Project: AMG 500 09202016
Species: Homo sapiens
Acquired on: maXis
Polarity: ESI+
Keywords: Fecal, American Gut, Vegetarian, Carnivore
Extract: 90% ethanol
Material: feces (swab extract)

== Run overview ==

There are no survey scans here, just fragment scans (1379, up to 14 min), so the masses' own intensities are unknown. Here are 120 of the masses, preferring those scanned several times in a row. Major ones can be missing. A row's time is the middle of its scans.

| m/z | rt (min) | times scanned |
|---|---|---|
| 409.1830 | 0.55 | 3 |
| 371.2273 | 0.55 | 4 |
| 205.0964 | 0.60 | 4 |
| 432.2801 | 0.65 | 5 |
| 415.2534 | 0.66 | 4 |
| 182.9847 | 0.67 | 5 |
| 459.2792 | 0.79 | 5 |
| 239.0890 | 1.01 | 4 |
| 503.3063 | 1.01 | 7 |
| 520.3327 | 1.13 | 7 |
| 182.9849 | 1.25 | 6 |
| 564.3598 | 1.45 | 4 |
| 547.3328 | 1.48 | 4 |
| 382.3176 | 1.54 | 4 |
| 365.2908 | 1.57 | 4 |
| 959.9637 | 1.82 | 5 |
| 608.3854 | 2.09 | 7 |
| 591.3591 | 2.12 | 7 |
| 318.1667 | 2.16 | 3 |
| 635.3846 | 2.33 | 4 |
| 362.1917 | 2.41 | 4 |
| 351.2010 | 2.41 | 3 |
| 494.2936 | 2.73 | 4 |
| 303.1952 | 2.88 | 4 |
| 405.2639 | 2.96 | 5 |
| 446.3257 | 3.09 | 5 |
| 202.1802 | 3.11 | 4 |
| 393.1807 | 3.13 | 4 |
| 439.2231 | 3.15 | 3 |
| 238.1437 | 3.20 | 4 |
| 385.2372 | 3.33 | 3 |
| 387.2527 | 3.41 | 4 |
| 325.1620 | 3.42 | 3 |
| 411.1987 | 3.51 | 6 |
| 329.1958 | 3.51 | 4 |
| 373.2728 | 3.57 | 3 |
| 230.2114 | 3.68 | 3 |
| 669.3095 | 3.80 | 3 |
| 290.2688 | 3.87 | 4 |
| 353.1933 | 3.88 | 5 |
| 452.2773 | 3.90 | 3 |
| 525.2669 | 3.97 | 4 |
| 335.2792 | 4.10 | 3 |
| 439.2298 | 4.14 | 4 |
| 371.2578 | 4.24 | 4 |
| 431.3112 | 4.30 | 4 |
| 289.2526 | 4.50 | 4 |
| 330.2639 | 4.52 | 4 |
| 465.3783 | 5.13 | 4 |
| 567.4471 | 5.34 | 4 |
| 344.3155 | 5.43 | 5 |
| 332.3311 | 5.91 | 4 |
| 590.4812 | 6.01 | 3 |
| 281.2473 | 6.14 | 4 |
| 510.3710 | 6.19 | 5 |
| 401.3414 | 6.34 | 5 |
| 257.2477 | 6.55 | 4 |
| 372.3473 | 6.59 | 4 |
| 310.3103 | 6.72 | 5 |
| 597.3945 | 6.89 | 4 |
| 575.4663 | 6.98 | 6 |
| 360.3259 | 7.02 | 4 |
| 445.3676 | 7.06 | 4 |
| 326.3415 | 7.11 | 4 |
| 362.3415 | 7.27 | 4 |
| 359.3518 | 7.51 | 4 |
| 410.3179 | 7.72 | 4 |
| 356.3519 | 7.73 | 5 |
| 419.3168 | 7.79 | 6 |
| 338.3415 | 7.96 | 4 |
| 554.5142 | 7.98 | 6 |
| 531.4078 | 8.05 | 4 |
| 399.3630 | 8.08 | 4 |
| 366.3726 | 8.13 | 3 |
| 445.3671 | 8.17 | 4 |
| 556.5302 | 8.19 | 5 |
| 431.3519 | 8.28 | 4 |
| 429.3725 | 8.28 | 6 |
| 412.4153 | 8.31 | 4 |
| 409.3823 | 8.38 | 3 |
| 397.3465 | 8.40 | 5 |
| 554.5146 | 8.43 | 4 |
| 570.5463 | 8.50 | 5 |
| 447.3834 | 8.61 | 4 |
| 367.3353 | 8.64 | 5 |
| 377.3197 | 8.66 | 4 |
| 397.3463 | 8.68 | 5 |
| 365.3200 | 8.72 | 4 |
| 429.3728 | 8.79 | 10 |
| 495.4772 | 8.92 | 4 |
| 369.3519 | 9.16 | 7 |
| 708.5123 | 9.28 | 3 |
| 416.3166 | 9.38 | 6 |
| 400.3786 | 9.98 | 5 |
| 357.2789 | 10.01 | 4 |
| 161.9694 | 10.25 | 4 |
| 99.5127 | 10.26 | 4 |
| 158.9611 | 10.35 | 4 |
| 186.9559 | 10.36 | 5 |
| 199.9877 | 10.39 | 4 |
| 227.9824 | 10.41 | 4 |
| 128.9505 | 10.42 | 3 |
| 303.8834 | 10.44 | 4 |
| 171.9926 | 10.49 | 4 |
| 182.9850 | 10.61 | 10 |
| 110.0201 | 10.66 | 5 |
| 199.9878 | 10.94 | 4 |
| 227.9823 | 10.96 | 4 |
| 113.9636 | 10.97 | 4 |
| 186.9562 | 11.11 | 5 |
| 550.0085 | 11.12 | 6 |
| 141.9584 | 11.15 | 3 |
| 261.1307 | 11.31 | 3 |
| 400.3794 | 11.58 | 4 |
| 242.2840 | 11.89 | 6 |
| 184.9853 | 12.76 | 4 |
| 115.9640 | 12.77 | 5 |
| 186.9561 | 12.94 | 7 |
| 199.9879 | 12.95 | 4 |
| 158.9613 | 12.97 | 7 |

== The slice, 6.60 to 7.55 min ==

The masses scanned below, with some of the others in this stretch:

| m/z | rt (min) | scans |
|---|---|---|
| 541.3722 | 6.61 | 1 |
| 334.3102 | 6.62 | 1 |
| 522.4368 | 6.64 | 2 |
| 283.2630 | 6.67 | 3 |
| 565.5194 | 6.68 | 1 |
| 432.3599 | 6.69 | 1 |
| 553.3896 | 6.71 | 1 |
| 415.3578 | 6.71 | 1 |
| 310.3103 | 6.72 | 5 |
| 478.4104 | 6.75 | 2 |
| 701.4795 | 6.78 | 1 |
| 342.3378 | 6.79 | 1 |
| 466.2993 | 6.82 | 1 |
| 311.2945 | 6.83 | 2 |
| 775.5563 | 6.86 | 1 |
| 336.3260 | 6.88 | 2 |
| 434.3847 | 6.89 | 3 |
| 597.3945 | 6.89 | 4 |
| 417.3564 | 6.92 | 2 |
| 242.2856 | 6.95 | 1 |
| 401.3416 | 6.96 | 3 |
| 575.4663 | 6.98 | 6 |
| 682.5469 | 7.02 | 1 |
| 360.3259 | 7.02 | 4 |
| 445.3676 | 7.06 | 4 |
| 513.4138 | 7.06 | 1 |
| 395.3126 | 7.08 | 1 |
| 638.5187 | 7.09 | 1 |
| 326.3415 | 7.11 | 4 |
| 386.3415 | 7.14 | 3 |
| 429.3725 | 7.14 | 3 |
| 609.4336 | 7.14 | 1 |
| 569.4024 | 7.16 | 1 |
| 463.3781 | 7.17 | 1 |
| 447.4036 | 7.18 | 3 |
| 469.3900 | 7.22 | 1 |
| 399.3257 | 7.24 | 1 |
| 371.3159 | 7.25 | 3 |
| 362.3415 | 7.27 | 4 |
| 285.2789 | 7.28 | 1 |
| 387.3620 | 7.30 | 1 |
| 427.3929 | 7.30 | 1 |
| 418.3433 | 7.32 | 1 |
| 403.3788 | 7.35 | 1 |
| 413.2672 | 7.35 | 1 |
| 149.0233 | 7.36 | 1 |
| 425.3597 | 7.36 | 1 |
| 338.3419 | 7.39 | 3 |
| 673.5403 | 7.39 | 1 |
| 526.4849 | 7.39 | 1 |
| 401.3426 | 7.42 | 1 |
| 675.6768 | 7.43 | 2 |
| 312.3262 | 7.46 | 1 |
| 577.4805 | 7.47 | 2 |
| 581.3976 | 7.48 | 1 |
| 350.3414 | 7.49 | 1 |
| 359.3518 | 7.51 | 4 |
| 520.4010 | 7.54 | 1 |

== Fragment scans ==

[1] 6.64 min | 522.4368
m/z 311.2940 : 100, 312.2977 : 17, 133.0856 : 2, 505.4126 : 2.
Composition C28H60NO7+; not identified further. Much of the strong signal is not assigned to this ion.

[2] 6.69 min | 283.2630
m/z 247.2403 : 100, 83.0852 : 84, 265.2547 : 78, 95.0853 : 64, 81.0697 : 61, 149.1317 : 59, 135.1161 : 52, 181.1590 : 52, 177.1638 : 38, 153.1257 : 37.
Composition C18H35O2+; not identified further. A better scan would help confirm this.

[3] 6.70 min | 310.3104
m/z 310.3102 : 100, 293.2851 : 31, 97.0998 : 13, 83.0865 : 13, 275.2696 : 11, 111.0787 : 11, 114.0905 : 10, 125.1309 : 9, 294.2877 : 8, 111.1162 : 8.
Composition C20H40NO+; not identified further.

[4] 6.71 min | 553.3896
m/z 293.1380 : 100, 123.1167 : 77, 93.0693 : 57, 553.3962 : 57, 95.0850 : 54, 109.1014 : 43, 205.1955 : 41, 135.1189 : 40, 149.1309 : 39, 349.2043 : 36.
By mass alone: 123.1167 C9H15+, 109.1014 C8H13+, 95.0850 C7H11+, 93.0693 C7H9+. Formula: undetermined. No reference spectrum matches.

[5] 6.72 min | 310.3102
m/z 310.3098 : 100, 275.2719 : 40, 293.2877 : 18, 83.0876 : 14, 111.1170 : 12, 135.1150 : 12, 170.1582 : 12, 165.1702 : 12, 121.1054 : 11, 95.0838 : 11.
Composition C20H40NO+; not identified further.

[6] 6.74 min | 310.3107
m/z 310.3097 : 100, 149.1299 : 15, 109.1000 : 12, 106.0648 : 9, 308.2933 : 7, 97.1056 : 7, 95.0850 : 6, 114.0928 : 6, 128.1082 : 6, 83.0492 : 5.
Best ion formula, uncertain: C20H40NO+.

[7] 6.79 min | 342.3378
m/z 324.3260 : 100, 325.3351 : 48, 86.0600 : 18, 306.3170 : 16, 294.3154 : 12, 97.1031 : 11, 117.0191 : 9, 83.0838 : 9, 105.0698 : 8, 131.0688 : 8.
Mass differences fit 2 H2O to 306.3170. By mass alone: 105.0698 C8H9+, 86.0600 C4H8NO+. Formula: undetermined. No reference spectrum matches.

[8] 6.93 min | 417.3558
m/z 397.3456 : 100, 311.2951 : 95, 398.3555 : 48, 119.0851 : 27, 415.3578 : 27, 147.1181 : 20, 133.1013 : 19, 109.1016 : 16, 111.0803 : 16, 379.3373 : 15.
Composition C24H49O5+; not identified further. A better scan would help confirm this. Much of the strong signal is not assigned to this ion.

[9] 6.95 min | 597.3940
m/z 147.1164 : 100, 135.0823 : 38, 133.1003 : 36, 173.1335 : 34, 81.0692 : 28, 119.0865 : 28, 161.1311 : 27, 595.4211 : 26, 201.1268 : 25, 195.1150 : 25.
Composition C40H53O4+; not identified further. A better scan would help confirm this.

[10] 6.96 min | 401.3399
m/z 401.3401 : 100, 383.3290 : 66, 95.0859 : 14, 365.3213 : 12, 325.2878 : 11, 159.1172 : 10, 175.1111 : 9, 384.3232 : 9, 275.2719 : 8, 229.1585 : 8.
Best ion formula, uncertain: C27H45O2+.

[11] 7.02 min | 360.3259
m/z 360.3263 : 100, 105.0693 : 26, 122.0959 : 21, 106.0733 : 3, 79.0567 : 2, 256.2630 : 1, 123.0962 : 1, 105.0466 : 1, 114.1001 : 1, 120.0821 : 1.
C24H42NO+; most likely C24H41NO as [M+H]+. No structure assigned. A better scan would help confirm this.
Peak formulas, by exact mass: 105.0693 C8H9+; 122.0959 C8H12N+; 256.2630 C16H34NO+; 360.3263 precursor

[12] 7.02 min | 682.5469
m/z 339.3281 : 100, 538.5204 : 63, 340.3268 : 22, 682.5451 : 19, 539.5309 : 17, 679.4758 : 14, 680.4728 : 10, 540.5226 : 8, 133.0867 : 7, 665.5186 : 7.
Composition C36H76NO10+; not identified further. A better scan would help confirm this.

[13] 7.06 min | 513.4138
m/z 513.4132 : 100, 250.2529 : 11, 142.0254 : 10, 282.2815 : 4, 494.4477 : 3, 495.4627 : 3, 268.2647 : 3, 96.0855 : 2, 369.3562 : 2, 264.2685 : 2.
Best ion formula, uncertain: C28H58NaO6+. Another ion of the same compound would help confirm this.

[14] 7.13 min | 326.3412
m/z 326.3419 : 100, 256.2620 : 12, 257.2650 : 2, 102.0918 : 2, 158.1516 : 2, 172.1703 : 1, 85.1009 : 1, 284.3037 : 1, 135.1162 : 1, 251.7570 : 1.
Composition C21H44NO+; not identified further. A better scan would help confirm this.

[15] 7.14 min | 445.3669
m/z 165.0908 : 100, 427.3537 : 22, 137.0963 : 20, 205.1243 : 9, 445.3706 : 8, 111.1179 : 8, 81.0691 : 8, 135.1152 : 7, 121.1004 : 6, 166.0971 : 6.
C29H49O3+; most likely C29H48O3 as [M+H]+. No structure assigned. Class: Prenol lipids.
Peak formulas, by exact mass: 81.0691 C6H9+; 121.1004 C9H13+; 137.0963 C9H13O+; 165.0908 C10H13O2+; 445.3706 precursor

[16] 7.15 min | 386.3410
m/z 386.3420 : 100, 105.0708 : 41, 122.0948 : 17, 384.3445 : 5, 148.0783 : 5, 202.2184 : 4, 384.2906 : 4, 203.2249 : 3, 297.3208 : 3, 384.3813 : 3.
Composition C26H44NO+; not identified further.
Peak formulas, by exact mass: 105.0708 C8H9+; 386.3420 precursor

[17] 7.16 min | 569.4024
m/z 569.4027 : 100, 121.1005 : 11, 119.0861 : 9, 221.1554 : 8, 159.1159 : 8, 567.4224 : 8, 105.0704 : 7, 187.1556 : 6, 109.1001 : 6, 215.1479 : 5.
Composition C30H58NaO8+; not identified further. Another ion of the same compound would help confirm this.

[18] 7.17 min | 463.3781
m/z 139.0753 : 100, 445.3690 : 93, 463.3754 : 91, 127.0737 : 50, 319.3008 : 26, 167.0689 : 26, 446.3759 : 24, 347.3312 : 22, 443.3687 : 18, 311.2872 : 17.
Composition C29H51O4+; not identified further.
Candidates for C29H50O4 [M+H]+, with the chance of each: Alpha-Tocospiro A, CC(=O)C1(O)C(C)=C(C)C(=O)C12CCC(C)(CCCC(C)CCCC(C)CCCC(C)C)O2 (14%); (3beta,22R,23R,24S)-3,22,23-Trihydroxystigmastan-6-one, CCC(C(C)C)C(O)C(O)C(C)C1CCC2C3CC(=O)C4CC(O)CCC4(C)C3CCC12C (9%); other (77%)
Peak formulas, by exact mass: 139.0753 C8H11O2+; 347.3312 C24H43O+; 445.3690 C29H49O3+ (loss of H2O); 446.3759 C29H50O3+•; 463.3754 precursor

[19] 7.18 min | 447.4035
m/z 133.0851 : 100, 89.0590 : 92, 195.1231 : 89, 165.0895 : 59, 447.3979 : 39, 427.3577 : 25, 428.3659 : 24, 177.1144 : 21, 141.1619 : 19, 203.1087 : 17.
Best ion formula, uncertain: C26H55O5+.
Candidates for C26H54O5 [M+H]+, with the chance of each: 2-[2-[2-(2-octadecoxyethoxy)ethoxy]ethoxy]ethanol, CCCCCCCCCCCCCCCCCCOCCOCCOCCOCCO (38%); other (62%)
Peak formulas, by exact mass: 195.1231 C8H19O5+

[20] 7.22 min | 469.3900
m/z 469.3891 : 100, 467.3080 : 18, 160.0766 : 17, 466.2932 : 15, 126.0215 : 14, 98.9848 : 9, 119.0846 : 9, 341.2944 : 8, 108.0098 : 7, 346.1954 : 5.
Formula: undetermined. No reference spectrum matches.

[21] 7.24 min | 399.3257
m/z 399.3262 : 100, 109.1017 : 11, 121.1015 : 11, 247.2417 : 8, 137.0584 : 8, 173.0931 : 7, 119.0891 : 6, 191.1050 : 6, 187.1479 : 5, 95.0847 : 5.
Composition C27H43O2+; not identified further.

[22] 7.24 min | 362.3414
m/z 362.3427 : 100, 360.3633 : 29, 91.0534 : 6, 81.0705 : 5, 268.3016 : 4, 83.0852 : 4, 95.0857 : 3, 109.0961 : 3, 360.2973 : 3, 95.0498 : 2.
Best ion formula, uncertain: C24H44NO+.

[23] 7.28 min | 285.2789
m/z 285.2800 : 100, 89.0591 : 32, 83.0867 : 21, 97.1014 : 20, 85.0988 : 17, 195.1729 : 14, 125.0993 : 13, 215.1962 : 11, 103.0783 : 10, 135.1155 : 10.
Composition C18H37O2+; not identified further.

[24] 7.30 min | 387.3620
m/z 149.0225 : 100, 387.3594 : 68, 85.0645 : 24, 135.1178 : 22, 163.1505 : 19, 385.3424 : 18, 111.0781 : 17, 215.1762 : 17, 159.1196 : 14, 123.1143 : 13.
By mass alone: 85.0645 C5H9O+. Formula: undetermined. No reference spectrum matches.

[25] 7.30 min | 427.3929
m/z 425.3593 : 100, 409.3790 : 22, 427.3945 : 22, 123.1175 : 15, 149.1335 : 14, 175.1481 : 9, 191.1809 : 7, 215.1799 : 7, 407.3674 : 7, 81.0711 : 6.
Best ion formula, uncertain: C30H51O+.

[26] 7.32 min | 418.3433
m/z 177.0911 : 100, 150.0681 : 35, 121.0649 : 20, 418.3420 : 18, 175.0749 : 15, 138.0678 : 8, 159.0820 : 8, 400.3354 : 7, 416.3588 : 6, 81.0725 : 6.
By mass alone: 121.0649 C8H9O+. Formula: undetermined. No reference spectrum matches.

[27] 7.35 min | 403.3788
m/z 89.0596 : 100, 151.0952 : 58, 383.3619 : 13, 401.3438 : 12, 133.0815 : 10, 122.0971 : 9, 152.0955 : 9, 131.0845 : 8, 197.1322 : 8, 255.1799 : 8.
C24H51O4+; most likely C24H50O4 as [M+H]+. No structure assigned.
Candidates for C24H50O4 [M+H]+, with the chance of each: 2-[2-(2-octadecoxyethoxy)ethoxy]ethanol, CCCCCCCCCCCCCCCCCCOCCOCCOCCO (39%); other (61%)

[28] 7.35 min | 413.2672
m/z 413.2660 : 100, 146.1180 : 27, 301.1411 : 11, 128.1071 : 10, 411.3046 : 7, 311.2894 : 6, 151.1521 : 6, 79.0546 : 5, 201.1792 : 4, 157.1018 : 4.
Best ion formula, uncertain: C24H38NaO4+. A better scan would help confirm this.

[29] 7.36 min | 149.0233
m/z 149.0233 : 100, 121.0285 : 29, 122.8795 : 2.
Composition C8H5O3+; not identified further. A better scan would help confirm this.
Peak formulas, by exact mass: 121.0285 C7H5O2+ (loss of CO); 149.0233 precursor

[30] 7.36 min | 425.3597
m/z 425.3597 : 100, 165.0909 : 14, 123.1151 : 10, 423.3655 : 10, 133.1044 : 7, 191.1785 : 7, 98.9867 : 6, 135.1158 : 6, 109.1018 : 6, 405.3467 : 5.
Comes out with scan 27, and the two masses fit one molecule, C24H50O4, as [M+H]+ there and [M+Na]+ here. Going by this scan only: By mass alone: 109.1018 C8H13+. Formula: undetermined. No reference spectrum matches.

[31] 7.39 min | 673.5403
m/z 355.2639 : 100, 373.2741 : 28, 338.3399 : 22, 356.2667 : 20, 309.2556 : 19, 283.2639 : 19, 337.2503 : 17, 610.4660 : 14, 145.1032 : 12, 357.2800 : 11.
C42H73O6+; most likely C42H72O6 as [M+H]+. No structure assigned. Class: Steroids and steroid derivatives. A better scan would help confirm this.
Candidates for C42H72O6 [M+H]+, with the chance of each: CCCCCCC(O)CCCCCCCCCCC(=O)OC1CCC2(C)C(CCC3C2CC(=O)C2(C)C(C(C)CCC(=O)O)CCC32)C1 (in silico) (5%); CCCCCCCCC=CCCCCCCCC(=O)OC1CCC2(C)C(C1)CC(O)C1C2CC(O)C2(C)C(C(C)CCC(=O)O)CCC12 (3%); CCCCCCC(O)CCCCCCCCCCC(=O)OC1CCC2(C)C(C1)C(=O)CC1C2CCC2(C)C(C(C)CCC(=O)O)CCC12 (in silico) (3%); other (89%)
Peak formulas, by exact mass: 283.2639 C18H35O2+; 355.2639 C24H35O2+; 357.2800 C24H37O2+; 373.2741 C24H37O3+

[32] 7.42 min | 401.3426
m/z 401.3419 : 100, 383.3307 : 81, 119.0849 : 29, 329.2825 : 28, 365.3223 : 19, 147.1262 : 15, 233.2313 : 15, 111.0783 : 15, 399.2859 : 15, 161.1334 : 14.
Best ion formula, uncertain: C27H45O2+.

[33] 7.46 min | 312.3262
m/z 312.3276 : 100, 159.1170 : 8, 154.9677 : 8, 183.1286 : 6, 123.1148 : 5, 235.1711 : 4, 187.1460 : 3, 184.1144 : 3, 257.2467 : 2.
Best ion formula, uncertain: C20H42NO+. A better scan would help confirm this.

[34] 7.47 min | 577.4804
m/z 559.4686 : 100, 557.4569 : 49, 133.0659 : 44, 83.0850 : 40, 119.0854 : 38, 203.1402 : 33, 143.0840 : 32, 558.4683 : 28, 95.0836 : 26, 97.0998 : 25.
Best ion formula, uncertain: C36H65O5+. A better scan would help confirm this.

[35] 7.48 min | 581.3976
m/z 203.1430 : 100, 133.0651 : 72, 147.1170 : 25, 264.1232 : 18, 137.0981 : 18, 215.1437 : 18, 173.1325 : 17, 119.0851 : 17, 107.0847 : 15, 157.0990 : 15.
Best ion formula, uncertain: C40H53O3+. Class: Prenol lipids.
Candidates for C40H52O3 [M+H]+, with the chance of each: Phoenicoxanthin, CC(C=CC=C(C)C=CC1=C(C)C(=O)CCC1(C)C)=CC=CC=C(C)C=CC=C(C)C=CC1=C(C)C(=O)C(O)CC1(C)C (14%); 2-hydroxycanthaxanthin, CC(C=CC=C(C)C=CC1=C(C)C(=O)CCC1(C)C)=CC=CC=C(C)C=CC=C(C)C=CC1=C(C)C(=O)CC(O)C1(C)C (3%); CC(C=CC=C(C)C=CC1=C(C)C(=O)CCC1(C)C)=CC=CC=C(C)C=CC=C(C)C=CC12OC1(C)C(=O)CCC2(C)C (3%); other (80%)
Peak formulas, by exact mass: 107.0847 C8H11+; 119.0851 C9H11+; 133.0651 C9H9O+; 147.1170 C11H15+; 173.1325 C13H17+; 203.1430 C14H19O+; 215.1437 C15H19O+

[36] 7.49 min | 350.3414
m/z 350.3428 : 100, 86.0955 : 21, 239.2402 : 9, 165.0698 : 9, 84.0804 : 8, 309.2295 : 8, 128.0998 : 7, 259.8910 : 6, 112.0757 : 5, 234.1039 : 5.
Best ion formula, uncertain: C23H44NO+.

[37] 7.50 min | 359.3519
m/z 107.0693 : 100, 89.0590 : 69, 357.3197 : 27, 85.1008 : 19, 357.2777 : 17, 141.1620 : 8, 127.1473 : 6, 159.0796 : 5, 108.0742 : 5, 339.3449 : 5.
Best ion formula, uncertain: C22H47O3+. A better scan would help confirm this.
Candidates for C22H46O3 [M+H]+, with the chance of each: 2-(2-octadecoxyethoxy)ethanol, CCCCCCCCCCCCCCCCCCOCCOCCO (11%); 2-methoxy-3-octadecoxypropan-1-ol, CCCCCCCCCCCCCCCCCCOCC(CO)OC (10%); 2-[2-(16-methylheptadecoxy)ethoxy]ethanol, CC(C)CCCCCCCCCCCCCCCOCCOCCO (6%); 1-methoxy-3-octadecoxypropan-2-ol, CCCCCCCCCCCCCCCCCCOCC(O)COC (6%); other (67%)
Peak formulas, by exact mass: 85.1008 C6H13+; 107.0693 C4H11O3+; 127.1473 C9H19+

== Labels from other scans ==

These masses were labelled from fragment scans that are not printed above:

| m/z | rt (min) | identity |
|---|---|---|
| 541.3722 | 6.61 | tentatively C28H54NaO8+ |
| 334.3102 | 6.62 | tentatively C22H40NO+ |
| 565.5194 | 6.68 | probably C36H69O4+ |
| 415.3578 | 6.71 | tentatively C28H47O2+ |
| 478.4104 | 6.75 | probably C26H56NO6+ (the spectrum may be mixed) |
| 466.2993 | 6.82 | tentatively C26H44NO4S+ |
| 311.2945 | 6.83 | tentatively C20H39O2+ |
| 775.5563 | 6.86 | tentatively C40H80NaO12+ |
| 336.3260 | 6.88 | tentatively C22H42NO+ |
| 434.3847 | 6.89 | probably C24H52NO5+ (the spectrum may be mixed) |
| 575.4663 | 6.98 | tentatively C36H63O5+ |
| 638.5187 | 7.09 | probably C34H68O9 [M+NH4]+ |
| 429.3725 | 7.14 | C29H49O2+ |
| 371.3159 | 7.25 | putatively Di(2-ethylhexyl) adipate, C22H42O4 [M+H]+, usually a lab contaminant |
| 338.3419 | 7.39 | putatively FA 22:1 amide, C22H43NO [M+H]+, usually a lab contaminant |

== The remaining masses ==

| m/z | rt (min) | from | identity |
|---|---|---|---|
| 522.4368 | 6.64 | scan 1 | probably C28H60NO7+ (the spectrum may be mixed) |
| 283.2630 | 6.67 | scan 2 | probably C18H35O2+ |
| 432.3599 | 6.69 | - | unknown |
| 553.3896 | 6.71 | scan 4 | unknown |
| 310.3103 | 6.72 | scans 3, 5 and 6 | probably C20H40NO+ |
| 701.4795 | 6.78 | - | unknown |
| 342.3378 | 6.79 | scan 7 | unknown |
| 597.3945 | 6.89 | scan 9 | probably C40H53O4+ |
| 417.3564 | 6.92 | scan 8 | probably C24H49O5+ (the spectrum may be mixed) |
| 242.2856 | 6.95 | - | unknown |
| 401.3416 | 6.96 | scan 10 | tentatively C27H45O2+ |
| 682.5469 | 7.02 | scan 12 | probably C36H76NO10+ |
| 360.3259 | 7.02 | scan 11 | probably C24H41NO [M+H]+ |
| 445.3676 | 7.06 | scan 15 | probably C29H48O3 [M+H]+ |
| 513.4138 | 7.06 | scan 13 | tentatively C28H58NaO6+ |
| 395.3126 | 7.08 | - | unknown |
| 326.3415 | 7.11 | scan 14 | probably C21H44NO+ |
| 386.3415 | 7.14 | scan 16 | C26H44NO+ |
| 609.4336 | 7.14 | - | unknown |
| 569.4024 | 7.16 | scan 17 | probably C30H58NaO8+ |
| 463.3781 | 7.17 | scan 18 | C29H51O4+ |
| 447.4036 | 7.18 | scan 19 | tentatively C26H55O5+ |
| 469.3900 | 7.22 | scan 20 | unknown |
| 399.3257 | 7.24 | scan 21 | probably C27H43O2+ |
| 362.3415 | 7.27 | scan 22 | tentatively C24H44NO+ |
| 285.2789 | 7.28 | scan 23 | probably C18H37O2+ |
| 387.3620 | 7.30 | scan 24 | unknown |
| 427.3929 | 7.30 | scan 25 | tentatively C30H51O+ |
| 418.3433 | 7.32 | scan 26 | unknown |
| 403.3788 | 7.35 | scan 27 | probably C24H50O4 [M+H]+ |
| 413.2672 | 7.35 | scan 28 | tentatively C24H38NaO4+ |
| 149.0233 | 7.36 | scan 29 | probably C8H5O3+ |
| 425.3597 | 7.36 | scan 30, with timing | probably [M+Na]+ of the molecule that gives 403.3788 (C24H50O4) |
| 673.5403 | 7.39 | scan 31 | probably C42H72O6 [M+H]+ |
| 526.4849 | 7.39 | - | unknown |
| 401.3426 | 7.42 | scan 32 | tentatively C27H45O2+ |
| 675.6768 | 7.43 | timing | probably [2M+H]+ of the molecule that gives 338.3419 (putatively FA 22:1 amide), usually a lab contaminant |
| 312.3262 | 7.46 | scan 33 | tentatively C20H42NO+ |
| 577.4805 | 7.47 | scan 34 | tentatively C36H65O5+ |
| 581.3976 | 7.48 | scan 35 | tentatively C40H53O3+ |
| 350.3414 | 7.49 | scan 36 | tentatively C23H44NO+ |
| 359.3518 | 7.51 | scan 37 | tentatively C22H47O3+ |
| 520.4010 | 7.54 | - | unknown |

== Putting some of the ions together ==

- At 7.35 min, 2 masses probably come from one molecule, C24H50O4: 403.3788 [M+H]+ and 425.3597 [M+Na]+.
- At 7.39 min, 2 masses probably come from one molecule, putatively FA 22:1 amide (C22H43NO), usually a lab contaminant: 338.3419 [M+H]+ and 675.6768 [2M+H]+.